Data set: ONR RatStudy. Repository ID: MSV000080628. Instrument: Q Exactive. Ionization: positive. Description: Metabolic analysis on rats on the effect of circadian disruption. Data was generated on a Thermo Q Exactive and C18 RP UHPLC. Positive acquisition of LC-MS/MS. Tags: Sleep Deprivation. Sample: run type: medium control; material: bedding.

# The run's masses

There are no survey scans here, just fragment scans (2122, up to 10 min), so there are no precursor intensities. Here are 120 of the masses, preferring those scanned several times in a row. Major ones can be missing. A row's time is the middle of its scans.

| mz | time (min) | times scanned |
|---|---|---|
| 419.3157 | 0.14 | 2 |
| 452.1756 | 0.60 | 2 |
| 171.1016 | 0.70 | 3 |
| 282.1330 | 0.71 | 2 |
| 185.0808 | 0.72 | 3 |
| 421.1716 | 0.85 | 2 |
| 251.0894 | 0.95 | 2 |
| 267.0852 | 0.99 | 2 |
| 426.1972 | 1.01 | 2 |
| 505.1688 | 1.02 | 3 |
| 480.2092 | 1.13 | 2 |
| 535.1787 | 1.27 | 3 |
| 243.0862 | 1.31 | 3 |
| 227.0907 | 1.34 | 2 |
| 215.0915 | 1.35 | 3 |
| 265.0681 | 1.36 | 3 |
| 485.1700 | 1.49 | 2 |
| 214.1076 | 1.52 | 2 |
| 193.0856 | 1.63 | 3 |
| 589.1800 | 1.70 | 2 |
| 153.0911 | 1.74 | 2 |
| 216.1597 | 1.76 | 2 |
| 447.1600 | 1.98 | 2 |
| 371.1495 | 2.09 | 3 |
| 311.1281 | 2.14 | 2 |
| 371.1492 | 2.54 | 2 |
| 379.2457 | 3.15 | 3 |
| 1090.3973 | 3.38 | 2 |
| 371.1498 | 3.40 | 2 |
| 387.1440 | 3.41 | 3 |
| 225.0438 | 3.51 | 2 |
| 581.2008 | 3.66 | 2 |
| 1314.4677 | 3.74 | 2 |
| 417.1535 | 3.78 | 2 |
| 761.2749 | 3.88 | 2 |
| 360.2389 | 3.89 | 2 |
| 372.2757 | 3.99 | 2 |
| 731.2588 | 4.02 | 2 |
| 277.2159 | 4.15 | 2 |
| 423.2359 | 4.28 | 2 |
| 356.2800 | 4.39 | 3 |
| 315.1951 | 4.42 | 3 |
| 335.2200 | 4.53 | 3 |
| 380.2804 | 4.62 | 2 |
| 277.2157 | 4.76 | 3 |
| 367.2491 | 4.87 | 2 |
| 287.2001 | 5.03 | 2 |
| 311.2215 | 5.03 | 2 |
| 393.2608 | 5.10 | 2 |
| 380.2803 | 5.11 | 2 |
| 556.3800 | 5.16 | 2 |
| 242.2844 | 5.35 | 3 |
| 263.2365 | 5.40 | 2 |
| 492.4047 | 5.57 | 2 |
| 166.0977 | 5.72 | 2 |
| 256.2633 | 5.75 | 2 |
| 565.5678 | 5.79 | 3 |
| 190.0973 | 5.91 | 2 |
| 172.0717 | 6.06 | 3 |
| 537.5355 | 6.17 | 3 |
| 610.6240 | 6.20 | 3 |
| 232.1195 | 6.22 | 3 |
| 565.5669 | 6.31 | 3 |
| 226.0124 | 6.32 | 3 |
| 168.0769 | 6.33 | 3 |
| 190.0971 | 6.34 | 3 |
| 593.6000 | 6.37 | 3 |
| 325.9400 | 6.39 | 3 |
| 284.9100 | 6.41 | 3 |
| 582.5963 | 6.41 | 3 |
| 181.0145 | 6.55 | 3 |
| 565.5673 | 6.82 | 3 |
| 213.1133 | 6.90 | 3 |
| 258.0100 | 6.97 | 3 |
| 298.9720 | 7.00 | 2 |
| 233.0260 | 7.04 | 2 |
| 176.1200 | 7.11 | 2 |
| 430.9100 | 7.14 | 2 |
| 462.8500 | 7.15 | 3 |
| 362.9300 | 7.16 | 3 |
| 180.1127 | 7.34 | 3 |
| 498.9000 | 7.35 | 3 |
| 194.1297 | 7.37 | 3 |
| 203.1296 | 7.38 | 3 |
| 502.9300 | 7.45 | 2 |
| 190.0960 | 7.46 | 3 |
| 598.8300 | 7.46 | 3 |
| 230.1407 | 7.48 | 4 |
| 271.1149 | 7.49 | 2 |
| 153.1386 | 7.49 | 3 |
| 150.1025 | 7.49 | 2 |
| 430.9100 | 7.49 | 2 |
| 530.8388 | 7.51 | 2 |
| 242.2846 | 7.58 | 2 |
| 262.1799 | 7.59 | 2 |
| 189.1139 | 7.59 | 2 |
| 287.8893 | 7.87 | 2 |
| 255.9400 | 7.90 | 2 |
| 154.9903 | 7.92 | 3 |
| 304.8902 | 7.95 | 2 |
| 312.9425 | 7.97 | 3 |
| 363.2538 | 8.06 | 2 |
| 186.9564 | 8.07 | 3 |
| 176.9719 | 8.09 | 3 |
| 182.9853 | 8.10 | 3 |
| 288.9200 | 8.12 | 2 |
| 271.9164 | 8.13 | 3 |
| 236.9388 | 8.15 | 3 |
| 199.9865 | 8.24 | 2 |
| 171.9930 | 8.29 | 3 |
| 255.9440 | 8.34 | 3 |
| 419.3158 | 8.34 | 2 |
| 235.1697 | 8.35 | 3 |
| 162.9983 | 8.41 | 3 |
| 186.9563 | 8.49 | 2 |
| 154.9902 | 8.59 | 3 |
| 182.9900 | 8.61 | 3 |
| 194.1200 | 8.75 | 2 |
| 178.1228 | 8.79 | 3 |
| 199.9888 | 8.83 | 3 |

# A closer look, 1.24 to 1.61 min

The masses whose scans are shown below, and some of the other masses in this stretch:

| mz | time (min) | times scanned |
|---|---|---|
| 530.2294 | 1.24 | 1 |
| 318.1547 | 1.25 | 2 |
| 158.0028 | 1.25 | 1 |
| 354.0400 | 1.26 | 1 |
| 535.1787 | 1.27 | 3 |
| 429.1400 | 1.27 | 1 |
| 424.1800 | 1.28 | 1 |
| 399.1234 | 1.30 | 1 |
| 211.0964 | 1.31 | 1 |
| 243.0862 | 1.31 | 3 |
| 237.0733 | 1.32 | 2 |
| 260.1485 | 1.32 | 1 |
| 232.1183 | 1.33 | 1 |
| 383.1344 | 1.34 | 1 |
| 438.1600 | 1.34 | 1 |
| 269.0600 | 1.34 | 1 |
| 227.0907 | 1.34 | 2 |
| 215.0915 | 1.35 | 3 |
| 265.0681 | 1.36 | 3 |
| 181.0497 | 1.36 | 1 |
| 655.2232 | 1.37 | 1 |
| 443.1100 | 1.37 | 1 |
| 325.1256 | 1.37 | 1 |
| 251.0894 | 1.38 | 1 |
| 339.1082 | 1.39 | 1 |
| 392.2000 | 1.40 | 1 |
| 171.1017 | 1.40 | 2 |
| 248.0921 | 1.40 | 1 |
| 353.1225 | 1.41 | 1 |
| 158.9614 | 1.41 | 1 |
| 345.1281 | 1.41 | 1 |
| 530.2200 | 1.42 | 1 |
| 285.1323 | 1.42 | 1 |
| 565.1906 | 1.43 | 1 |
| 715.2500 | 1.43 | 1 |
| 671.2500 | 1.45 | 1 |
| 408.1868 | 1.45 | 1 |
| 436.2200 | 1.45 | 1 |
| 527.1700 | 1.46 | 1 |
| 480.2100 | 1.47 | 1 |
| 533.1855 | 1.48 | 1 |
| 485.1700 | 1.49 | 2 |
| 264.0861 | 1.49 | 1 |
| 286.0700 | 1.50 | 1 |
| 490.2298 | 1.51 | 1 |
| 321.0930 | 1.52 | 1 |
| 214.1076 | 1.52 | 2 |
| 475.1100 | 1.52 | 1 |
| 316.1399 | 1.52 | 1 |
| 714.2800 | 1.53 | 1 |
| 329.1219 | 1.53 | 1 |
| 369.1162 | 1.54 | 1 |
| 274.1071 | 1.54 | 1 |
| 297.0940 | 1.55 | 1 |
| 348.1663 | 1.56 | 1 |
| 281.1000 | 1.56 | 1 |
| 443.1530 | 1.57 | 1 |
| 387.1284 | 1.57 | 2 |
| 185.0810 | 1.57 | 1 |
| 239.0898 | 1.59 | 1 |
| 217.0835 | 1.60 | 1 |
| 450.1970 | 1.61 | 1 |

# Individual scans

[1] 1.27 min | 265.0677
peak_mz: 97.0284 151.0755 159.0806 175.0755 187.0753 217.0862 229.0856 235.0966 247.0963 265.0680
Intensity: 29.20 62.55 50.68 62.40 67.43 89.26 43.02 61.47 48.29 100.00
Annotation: Ion formula C11H14NaO6+; adduct and structure open. This ion alone may not settle the call. Much of the strong signal is not assigned to this ion.

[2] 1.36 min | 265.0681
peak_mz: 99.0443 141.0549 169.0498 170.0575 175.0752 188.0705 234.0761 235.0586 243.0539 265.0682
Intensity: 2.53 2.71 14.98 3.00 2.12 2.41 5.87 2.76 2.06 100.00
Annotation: Ion formula probably C11H14NaO6+. (p = 0.59).
Fragment ions: 265.0682 = precursor; 235.0586 = C10H12NaO5+; 170.0575 = C8H10O4+•; 169.0498 = C8H9O4+; 141.0549 = C7H9O3+; 99.0443 = C5H7O2+

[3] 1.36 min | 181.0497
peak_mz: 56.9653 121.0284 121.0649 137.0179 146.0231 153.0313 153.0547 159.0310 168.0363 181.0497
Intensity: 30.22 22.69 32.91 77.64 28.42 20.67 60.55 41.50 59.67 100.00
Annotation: Ion formula probably C9H9O4+.

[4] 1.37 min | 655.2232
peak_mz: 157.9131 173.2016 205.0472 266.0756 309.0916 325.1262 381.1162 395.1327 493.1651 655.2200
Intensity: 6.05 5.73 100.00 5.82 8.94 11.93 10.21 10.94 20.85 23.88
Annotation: C28H40NaO16+; most likely C28H40O16 as [M+Na]+. No structure assigned. (p = 0.89).
Fragment ions: 655.2200 = precursor; 325.1262 = C14H22NaO7+; 309.0916 = C22H13O2+; 205.0472 = C9H10NaO4+

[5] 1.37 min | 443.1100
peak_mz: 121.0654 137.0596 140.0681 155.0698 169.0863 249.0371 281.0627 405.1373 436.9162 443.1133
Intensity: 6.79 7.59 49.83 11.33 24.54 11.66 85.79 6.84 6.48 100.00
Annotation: Small ions: 121.0654 C8H9O+.

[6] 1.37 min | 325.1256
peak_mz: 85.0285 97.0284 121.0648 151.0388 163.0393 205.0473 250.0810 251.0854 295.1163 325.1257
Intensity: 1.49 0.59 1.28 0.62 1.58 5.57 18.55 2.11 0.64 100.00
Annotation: C14H22NaO7+; most likely C14H22O7 as [M+Na]+. No structure assigned. (p = 0.98).
Fragment ions: 325.1257 = precursor; 250.0810 = C11H15NaO5+•; 205.0473 = C9H10NaO4+; 163.0393 = C9H7O3+; 121.0648 = C8H9O+; 85.0285 = C4H5O2+

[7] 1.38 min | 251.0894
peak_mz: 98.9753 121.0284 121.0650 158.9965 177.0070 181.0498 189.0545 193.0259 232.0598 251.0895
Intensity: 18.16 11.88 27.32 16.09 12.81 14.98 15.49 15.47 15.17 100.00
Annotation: Candidate ion formulas, none certain: C7H16N4O4P+ 0.25.

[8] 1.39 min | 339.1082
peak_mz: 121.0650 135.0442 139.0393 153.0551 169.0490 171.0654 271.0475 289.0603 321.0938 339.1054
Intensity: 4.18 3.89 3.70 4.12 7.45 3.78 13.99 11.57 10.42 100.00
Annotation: Small ions: 153.0551 C8H9O3+, 139.0393 C7H7O3+, 121.0650 C8H9O+.

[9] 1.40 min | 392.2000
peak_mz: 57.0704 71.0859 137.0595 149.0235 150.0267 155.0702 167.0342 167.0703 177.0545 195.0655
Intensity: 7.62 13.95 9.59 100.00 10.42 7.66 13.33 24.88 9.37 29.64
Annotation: Small ions: 71.0859 C5H11+, 57.0704 C4H9+.

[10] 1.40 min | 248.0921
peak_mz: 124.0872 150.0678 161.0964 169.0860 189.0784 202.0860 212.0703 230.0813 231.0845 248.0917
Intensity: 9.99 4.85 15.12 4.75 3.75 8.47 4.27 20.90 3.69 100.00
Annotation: Ion formula C13H14NO4+; adduct and structure open. (p = 0.99).
Fragment ions: 248.0917 = precursor; 230.0813 = C13H12NO3+; 212.0703 = C13H10NO2+; 202.0860 = C12H12NO2+; 189.0784 = C11H11NO2+•; 161.0964 = C11H13O+; 150.0678 = C9H10O2+•

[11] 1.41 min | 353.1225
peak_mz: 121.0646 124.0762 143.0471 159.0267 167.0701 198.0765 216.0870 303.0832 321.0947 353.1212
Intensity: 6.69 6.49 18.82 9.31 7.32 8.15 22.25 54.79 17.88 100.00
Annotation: Small ions: 124.0762 C7H10NO+.

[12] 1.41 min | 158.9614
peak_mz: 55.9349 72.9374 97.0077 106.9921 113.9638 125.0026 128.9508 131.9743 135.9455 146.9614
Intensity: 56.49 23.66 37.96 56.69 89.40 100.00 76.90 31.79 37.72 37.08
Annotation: Reads as salt cluster ion. (p = 0.80)

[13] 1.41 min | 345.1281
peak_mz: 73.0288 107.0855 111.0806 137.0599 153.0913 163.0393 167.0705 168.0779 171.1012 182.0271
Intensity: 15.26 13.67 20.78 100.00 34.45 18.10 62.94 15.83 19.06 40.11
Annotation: Small ions: 107.0855 C8H11+, 73.0288 C3H5O2+.

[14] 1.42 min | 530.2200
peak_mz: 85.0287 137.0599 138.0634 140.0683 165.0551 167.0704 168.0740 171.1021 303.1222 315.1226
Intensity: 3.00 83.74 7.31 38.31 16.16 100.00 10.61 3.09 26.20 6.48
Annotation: C24H36NO12+; most likely C24H32O12 as [M+NH4]+. No structure assigned. (p = 0.97).
Fragment ions: 303.1222 = C17H19O5+; 167.0704 = C9H11O3+; 165.0551 = C9H9O3+; 137.0599 = C8H9O2+

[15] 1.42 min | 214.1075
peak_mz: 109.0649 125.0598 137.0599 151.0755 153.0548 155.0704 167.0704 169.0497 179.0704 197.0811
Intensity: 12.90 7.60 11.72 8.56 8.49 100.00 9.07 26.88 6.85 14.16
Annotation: Ion formula C10H16NO4+; adduct and structure open. (p = 1.00).
Fragment ions: 197.0811 = C10H13O4+; 179.0704 = C10H11O3+; 169.0497 = C8H9O4+; 167.0704 = C9H11O3+; 155.0704 = C8H11O3+; 153.0548 = C8H9O3+; 151.0755 = C9H11O2+; 137.0599 = C8H9O2+; 125.0598 = C7H9O2+; 109.0649 = C7H9O+

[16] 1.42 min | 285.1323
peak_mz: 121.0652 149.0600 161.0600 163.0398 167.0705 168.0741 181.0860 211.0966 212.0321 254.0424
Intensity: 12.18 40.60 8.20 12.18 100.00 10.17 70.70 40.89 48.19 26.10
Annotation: C14H21O6+; most likely C14H20O6 as [M+H]+. No structure assigned. (p = 0.74).
Fragment ions: 211.0966 = C11H15O4+; 181.0860 = C10H13O3+; 167.0705 = C9H11O3+; 149.0600 = C9H9O2+; 121.0652 = C8H9O+

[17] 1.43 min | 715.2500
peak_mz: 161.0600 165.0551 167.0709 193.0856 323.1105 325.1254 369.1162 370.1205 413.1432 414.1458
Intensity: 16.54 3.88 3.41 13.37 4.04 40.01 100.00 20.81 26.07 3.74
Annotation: Candidate ion formulas, none certain: C41H40NaO10+ 0.27; C38H39N2O12+ 0.09.

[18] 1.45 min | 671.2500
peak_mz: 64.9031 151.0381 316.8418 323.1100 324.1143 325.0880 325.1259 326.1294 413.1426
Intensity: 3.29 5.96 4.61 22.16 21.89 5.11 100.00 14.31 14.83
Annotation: Candidate ion formulas, none certain: C26H43N2O18+ 0.39; C29H44NaO16+ 0.13.

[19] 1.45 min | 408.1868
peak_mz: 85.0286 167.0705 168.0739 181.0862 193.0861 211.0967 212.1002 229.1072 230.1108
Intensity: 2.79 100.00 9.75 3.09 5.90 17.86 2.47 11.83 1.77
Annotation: [M+NH4]+ of C17H26O10; a weak lead is COc1cc(CC(O)CO)cc(OC)c1OC1OC(CO)C(O)C(O)C1O or something close to it. (p = 0.53).
Fragment ions: 229.1072 = C11H17O5+; 211.0967 = C11H15O4+; 193.0861 = C11H13O3+; 167.0705 = C9H11O3+

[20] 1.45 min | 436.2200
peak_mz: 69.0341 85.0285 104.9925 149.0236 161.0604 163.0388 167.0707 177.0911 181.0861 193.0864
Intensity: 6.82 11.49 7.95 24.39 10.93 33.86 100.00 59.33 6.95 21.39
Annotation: Small ions: 85.0285 C4H5O2+, 69.0341 C4H5O+.

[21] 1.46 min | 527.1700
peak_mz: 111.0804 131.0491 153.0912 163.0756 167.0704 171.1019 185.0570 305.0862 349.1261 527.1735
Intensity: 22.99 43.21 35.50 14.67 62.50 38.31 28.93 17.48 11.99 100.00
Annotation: Not annotated.

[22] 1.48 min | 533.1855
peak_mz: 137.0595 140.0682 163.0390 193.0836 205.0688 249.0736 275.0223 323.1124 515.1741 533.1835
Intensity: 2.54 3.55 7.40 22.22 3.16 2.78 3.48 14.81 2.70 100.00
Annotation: Neutral losses: H2O to 515.1741.

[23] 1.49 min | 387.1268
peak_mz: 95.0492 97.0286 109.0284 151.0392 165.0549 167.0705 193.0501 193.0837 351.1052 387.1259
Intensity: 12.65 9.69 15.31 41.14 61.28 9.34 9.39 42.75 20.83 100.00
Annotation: Ion formula probably C15H24NaO10+. This ion alone may not settle the call. (p = 0.78).
Fragment ions: 387.1259 = precursor; 193.0837 = C9H14NaO3+; 193.0501 = C10H9O4+; 167.0705 = C9H11O3+; 165.0549 = C9H9O3+; 151.0392 = C8H7O3+; 109.0284 = C6H5O2+; 97.0286 = C5H5O2+; 95.0492 = C6H7O+

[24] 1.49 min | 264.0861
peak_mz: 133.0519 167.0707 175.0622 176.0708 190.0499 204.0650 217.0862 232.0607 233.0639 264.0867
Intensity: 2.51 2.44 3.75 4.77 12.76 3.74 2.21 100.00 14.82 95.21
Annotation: Ion formula probably C13H14NO5+. (p = 0.58).
Fragment ions: 264.0867 = precursor; 232.0607 = C12H10NO4+; 190.0499 = C10H8NO3+; 176.0708 = C10H10NO2+

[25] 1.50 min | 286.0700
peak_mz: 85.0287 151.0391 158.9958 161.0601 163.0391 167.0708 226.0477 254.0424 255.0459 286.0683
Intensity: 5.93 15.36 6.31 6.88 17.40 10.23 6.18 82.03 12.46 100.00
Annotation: C13H13NNaO5+; most likely C13H13NO5 as [M+Na]+. No structure assigned. (p = 0.83).
Fragment ions: 286.0683 = precursor; 254.0424 = C12H9NNaO4+; 226.0477 = C11H9NNaO3+; 167.0708 = C9H11O3+; 163.0391 = C9H7O3+; 161.0601 = C10H9O2+; 151.0391 = C8H7O3+; 85.0287 = C4H5O2+

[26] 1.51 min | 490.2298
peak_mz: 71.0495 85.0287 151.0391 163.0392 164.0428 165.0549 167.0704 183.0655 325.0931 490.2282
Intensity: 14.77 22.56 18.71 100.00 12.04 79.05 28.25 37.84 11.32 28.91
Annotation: Ion formula C22H36NO11+; adduct and structure open. (p = 0.99). Likely class: Prenol lipids.
Chance of each structure: C=CC1C(OC2OC(CO)C(O)C(O)C2O)OC=C(C(=O)OC)C1CC(=O)OCC[N+](C)(C)C as [M]+ (in silico) 0.14; C=C(C)CCOC(=O)CC1C(C(=O)OC)=COC(OC2OC(CO)C(O)C(O)C2O)C1=CC as [M+NH4]+ 0.13; none of these 0.73
Fragment ions: 490.2282 = precursor; 183.0655 = C9H11O4+; 167.0704 = C9H11O3+; 165.0549 = C9H9O3+; 163.0392 = C9H7O3+; 151.0391 = C8H7O3+; 85.0287 = C4H5O2+; 71.0495 = C4H7O+

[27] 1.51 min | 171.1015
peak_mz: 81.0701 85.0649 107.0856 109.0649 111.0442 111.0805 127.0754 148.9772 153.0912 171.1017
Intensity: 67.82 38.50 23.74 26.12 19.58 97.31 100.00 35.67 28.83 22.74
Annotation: Ion formula C9H15O3+; adduct and structure open. (p = 1.00).
Fragment ions: 171.1017 = precursor; 153.0912 = C9H13O2+; 127.0754 = C7H11O2+; 111.0805 = C7H11O+; 111.0442 = C6H7O2+; 109.0649 = C7H9O+; 107.0856 = C8H11+; 85.0649 = C5H9O+; 81.0701 = C6H9+

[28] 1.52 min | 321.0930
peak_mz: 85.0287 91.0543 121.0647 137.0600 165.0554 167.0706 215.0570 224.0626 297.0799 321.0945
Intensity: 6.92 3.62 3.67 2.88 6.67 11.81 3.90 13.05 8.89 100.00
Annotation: C14H18NaO7+; most likely C14H18O7 as [M+Na]+. No structure assigned. This ion alone may not settle the call. (p = 0.77).
Fragment ions: 321.0945 = precursor; 167.0706 = C9H11O3+; 165.0554 = C9H9O3+; 137.0600 = C8H9O2+; 121.0647 = C8H9O+; 91.0543 = C7H7+; 85.0287 = C4H5O2+

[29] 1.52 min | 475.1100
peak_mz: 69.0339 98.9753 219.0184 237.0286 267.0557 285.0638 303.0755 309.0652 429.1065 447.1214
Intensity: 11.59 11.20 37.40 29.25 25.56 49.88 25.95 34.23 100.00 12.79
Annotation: Reads as metal adduct ion. (p = 0.62)

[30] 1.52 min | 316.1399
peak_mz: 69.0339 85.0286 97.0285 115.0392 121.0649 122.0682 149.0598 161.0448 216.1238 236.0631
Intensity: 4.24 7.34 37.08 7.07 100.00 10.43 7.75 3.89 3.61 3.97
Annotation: Elutes with scan 28, and together they fit one molecule, C14H18O7, as [M+Na]+ there and [M+NH4]+ here. That would make the ion C14H22NO7+.
Fragment ions: 149.0598 = C9H9O2+; 121.0649 = C8H9O+; 115.0392 = C5H7O3+; 97.0285 = C5H5O2+; 85.0286 = C4H5O2+; 69.0339 = C4H5O+

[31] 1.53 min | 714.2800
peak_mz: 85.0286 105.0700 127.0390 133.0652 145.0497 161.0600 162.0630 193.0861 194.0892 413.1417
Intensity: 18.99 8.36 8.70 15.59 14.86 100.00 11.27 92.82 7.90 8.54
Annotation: [M+NH4]+ of C29H44O19; a weak lead is COc1cc(C=CCOC2OC(COC3OC(CO)C(O)C(O)C3O)C(O)C(O)C2O)cc(OC)c1OC1OC(CO)C(O)C(O)C1O or something close to it. (p = 0.53). Likely class: Organooxygen compounds.
Chance of each structure for C29H44O19 [M+NH4]+: COc1cc(C=CCOC2OC(COC3OC(CO)C(O)C(O)C3O)C(O)C(O)C2O)cc(OC)c1OC1OC(CO)C(O)C(O)C1O 0.29; COc1cc(C=CCOC2OC(CO)C(O)C(O)C2O)cc(OC)c1OC1OC(COC2OC(CO)C(O)C(O)C2O)C(O)C(O)C1O 0.23; COc1cc(C=CCOC2OC(CO)C(O)C(O)C2O)cc(OC)c1OC1OC(CO)C(O)C(O)C1OC1OC(CO)C(O)C(O)C1O (in silico) 0.04; none of these 0.44
Fragment ions: 193.0861 = C11H13O3+; 161.0600 = C10H9O2+; 145.0497 = C6H9O4+; 133.0652 = C9H9O+; 127.0390 = C6H7O3+; 105.0700 = C8H9+; 85.0286 = C4H5O2+

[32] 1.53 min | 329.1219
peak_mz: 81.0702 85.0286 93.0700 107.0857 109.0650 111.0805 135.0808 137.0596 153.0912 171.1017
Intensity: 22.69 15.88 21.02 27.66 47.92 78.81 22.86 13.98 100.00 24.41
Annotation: Ion formula probably C15H21O8+. (p = 0.63).
Fragment ions: 171.1017 = C9H15O3+; 153.0912 = C9H13O2+; 137.0596 = C8H9O2+; 135.0808 = C9H11O+; 111.0805 = C7H11O+; 109.0650 = C7H9O+; 107.0857 = C8H11+; 93.0700 = C7H9+; 85.0286 = C4H5O2+; 81.0702 = C6H9+

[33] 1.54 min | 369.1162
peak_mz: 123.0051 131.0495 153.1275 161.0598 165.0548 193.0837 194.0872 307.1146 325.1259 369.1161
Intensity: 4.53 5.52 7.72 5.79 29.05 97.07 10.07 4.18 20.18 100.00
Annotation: C15H22NaO9+; most likely C15H22O9 as [M+Na]+. No structure assigned. (p = 0.90).
Fragment ions: 369.1161 = precursor; 325.1259 = C14H22NaO7+; 307.1146 = C14H20NaO6+; 193.0837 = C9H14NaO3+; 165.0548 = C9H9O3+; 161.0598 = C10H9O2+; 153.1275 = C10H17O+; 131.0495 = C9H7O+; 123.0051 = C4H4NaO3+

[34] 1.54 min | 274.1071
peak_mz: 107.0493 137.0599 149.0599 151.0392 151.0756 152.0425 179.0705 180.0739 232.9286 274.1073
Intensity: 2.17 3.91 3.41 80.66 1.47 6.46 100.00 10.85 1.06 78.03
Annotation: Best formula C15H15NO4 as [M+H]+; not identified further.
Fragment ions: 274.1073 = precursor; 179.0705 = C10H11O3+; 151.0392 = C8H7O3+

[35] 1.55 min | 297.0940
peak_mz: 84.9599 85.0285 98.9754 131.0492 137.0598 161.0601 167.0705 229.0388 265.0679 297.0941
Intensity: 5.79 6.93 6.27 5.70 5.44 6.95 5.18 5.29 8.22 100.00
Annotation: Reads as inorganic or metal-containing ion. This scan alone may not settle the call. (p = 0.77)

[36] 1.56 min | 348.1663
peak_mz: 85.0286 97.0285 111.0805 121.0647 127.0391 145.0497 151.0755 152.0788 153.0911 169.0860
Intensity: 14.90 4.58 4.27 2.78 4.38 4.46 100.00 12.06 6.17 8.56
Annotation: [M+NH4]+ of C15H22O8; probably COc1cc(CCO)ccc1OC1OC(CO)C(O)C(O)C1O or a near isomer. (p = 0.79). Likely class: Organooxygen compounds.
Chance of each structure for C15H22O8 [M+NH4]+: COc1cc(CCO)ccc1OC1OC(CO)C(O)C(O)C1O 0.12; COc1cc(CCOC2OC(CO)C(O)C(O)C2O)ccc1O 0.08; COc1ccc(CCO)cc1OC1OC(CO)C(O)C(O)C1O (in silico) 0.03; none of these 0.77
Fragment ions: 169.0860 = C9H13O3+; 153.0911 = C9H13O2+; 151.0755 = C9H11O2+; 145.0497 = C6H9O4+; 127.0391 = C6H7O3+; 111.0805 = C7H11O+; 97.0285 = C5H5O2+; 85.0286 = C4H5O2+

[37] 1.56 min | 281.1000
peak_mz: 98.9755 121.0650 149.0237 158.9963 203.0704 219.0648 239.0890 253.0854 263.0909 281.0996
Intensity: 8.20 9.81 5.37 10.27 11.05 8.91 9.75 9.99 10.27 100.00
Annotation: Ion formula probably C12H18NaO6+.

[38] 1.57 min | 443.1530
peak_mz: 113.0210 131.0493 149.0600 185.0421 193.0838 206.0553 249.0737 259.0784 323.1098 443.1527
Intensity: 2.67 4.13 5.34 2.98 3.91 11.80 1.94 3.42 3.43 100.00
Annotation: Candidate ion formulas, none certain: C18H28NaO11+ 0.10.

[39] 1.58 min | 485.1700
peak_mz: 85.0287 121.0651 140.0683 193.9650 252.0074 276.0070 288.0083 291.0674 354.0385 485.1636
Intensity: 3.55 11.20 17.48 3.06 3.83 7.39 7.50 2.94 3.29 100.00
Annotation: Small ions: 121.0651 C8H9O+, 85.0287 C4H5O2+.

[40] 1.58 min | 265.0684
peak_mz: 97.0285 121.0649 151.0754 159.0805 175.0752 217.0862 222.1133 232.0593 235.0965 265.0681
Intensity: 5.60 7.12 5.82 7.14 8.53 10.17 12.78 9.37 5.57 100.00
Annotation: Ion formula C11H14NaO6+; adduct and structure open. This ion alone may not settle the call.

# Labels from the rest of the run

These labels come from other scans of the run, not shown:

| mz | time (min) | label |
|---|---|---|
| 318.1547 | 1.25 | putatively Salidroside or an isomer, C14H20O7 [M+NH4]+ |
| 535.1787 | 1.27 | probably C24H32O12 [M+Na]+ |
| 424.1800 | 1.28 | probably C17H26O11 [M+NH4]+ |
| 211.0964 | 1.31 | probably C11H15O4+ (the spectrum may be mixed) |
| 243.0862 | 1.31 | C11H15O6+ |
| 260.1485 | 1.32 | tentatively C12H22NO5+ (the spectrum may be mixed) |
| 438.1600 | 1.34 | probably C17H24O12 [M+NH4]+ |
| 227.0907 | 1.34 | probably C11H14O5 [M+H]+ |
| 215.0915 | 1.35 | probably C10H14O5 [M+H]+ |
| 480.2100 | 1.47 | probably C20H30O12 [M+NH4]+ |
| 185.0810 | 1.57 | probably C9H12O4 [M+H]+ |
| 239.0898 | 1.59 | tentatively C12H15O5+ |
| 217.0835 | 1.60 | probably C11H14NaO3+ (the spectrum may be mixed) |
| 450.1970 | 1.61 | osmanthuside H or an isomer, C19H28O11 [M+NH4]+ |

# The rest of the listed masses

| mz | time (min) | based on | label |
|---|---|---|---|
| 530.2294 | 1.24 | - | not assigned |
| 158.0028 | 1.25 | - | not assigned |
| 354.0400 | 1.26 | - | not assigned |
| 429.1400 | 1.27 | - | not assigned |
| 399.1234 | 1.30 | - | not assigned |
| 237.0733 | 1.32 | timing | probably [M+Na]+ of the molecule that gives 215.0915 (C10H14O5) |
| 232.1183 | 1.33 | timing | probably [M+NH4]+ of the molecule that gives 215.0915 (C10H14O5) |
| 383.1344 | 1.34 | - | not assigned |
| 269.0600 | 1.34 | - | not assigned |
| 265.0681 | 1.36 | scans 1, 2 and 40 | probably C11H14NaO6+ (the spectrum may be mixed) |
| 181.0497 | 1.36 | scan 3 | tentatively C9H9O4+ |
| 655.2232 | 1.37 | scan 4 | probably C28H40O16 [M+Na]+ |
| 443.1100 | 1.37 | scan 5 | not assigned |
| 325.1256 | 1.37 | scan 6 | probably C14H22O7 [M+Na]+ |
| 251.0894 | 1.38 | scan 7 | not assigned |
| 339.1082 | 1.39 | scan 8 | not assigned |
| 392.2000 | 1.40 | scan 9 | not assigned |
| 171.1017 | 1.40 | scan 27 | C9H15O3+ |
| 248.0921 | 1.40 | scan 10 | C13H14NO4+ |
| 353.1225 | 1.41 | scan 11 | not assigned |
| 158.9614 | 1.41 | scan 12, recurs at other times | probably a salt cluster ion (perhaps background, or a peak's tail) |
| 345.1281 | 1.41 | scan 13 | not assigned |
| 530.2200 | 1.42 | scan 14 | probably C24H32O12 [M+NH4]+ |
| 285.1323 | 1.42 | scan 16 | probably C14H20O6 [M+H]+ |
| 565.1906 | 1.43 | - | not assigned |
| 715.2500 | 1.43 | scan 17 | not assigned |
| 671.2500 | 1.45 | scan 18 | not assigned |
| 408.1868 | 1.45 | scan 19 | tentatively COc1cc(CC(O)CO)cc(OC)c1OC1OC(CO)C(O)C(O)C1O or an isomer, C17H26O10 [M+NH4]+ |
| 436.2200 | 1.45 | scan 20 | not assigned |
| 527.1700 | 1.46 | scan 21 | not assigned |
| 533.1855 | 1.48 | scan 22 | not assigned |
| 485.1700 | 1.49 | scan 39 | not assigned |
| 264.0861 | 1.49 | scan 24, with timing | probably [M+H]+ of the molecule that gives 286.0700 (C13H13NO5) |
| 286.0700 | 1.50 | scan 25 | probably C13H13NO5 [M+Na]+ |
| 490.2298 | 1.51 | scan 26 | C22H36NO11+ |
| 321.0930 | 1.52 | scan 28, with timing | probably [M+Na]+ of the molecule that gives 316.1399 (C14H18O7) |
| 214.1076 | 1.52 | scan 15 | C10H16NO4+ |
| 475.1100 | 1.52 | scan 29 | probably a metal adduct ion |
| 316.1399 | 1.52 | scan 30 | probably C14H18O7 [M+NH4]+ |
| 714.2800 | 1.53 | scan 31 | tentatively COc1cc(C=CCOC2OC(COC3OC(CO)C(O)C(O)C3O)C(O)C(O)C2O)cc(OC)c1OC1OC(CO)C(O)C(O)C1O or an isomer, C29H44O19 [M+NH4]+ |
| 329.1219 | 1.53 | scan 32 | tentatively C15H21O8+ |
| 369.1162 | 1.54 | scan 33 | probably C15H22O9 [M+Na]+ |
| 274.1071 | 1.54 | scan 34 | probably C15H15NO4 [M+H]+ |
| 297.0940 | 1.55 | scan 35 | probably an inorganic or metal-containing ion |
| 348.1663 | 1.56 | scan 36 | likely COc1cc(CCO)ccc1OC1OC(CO)C(O)C(O)C1O or an isomer, C15H22O8 [M+NH4]+ |
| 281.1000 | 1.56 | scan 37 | tentatively C12H18NaO6+ |
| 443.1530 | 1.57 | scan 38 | not assigned |
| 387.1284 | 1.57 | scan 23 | tentatively C15H24NaO10+ |

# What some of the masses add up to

- At 1.35 min, 3 masses probably come from one molecule, C10H14O5: 215.0915 [M+H]+, 237.0733 [M+Na]+ and 232.1183 [M+NH4]+.
- At 1.50 min, 2 masses probably come from one molecule, C13H13NO5: 286.0700 [M+Na]+ and 264.0861 [M+H]+.
- At 1.52 min, 2 masses probably come from one molecule, C14H18O7: 316.1399 [M+NH4]+ and 321.0930 [M+Na]+.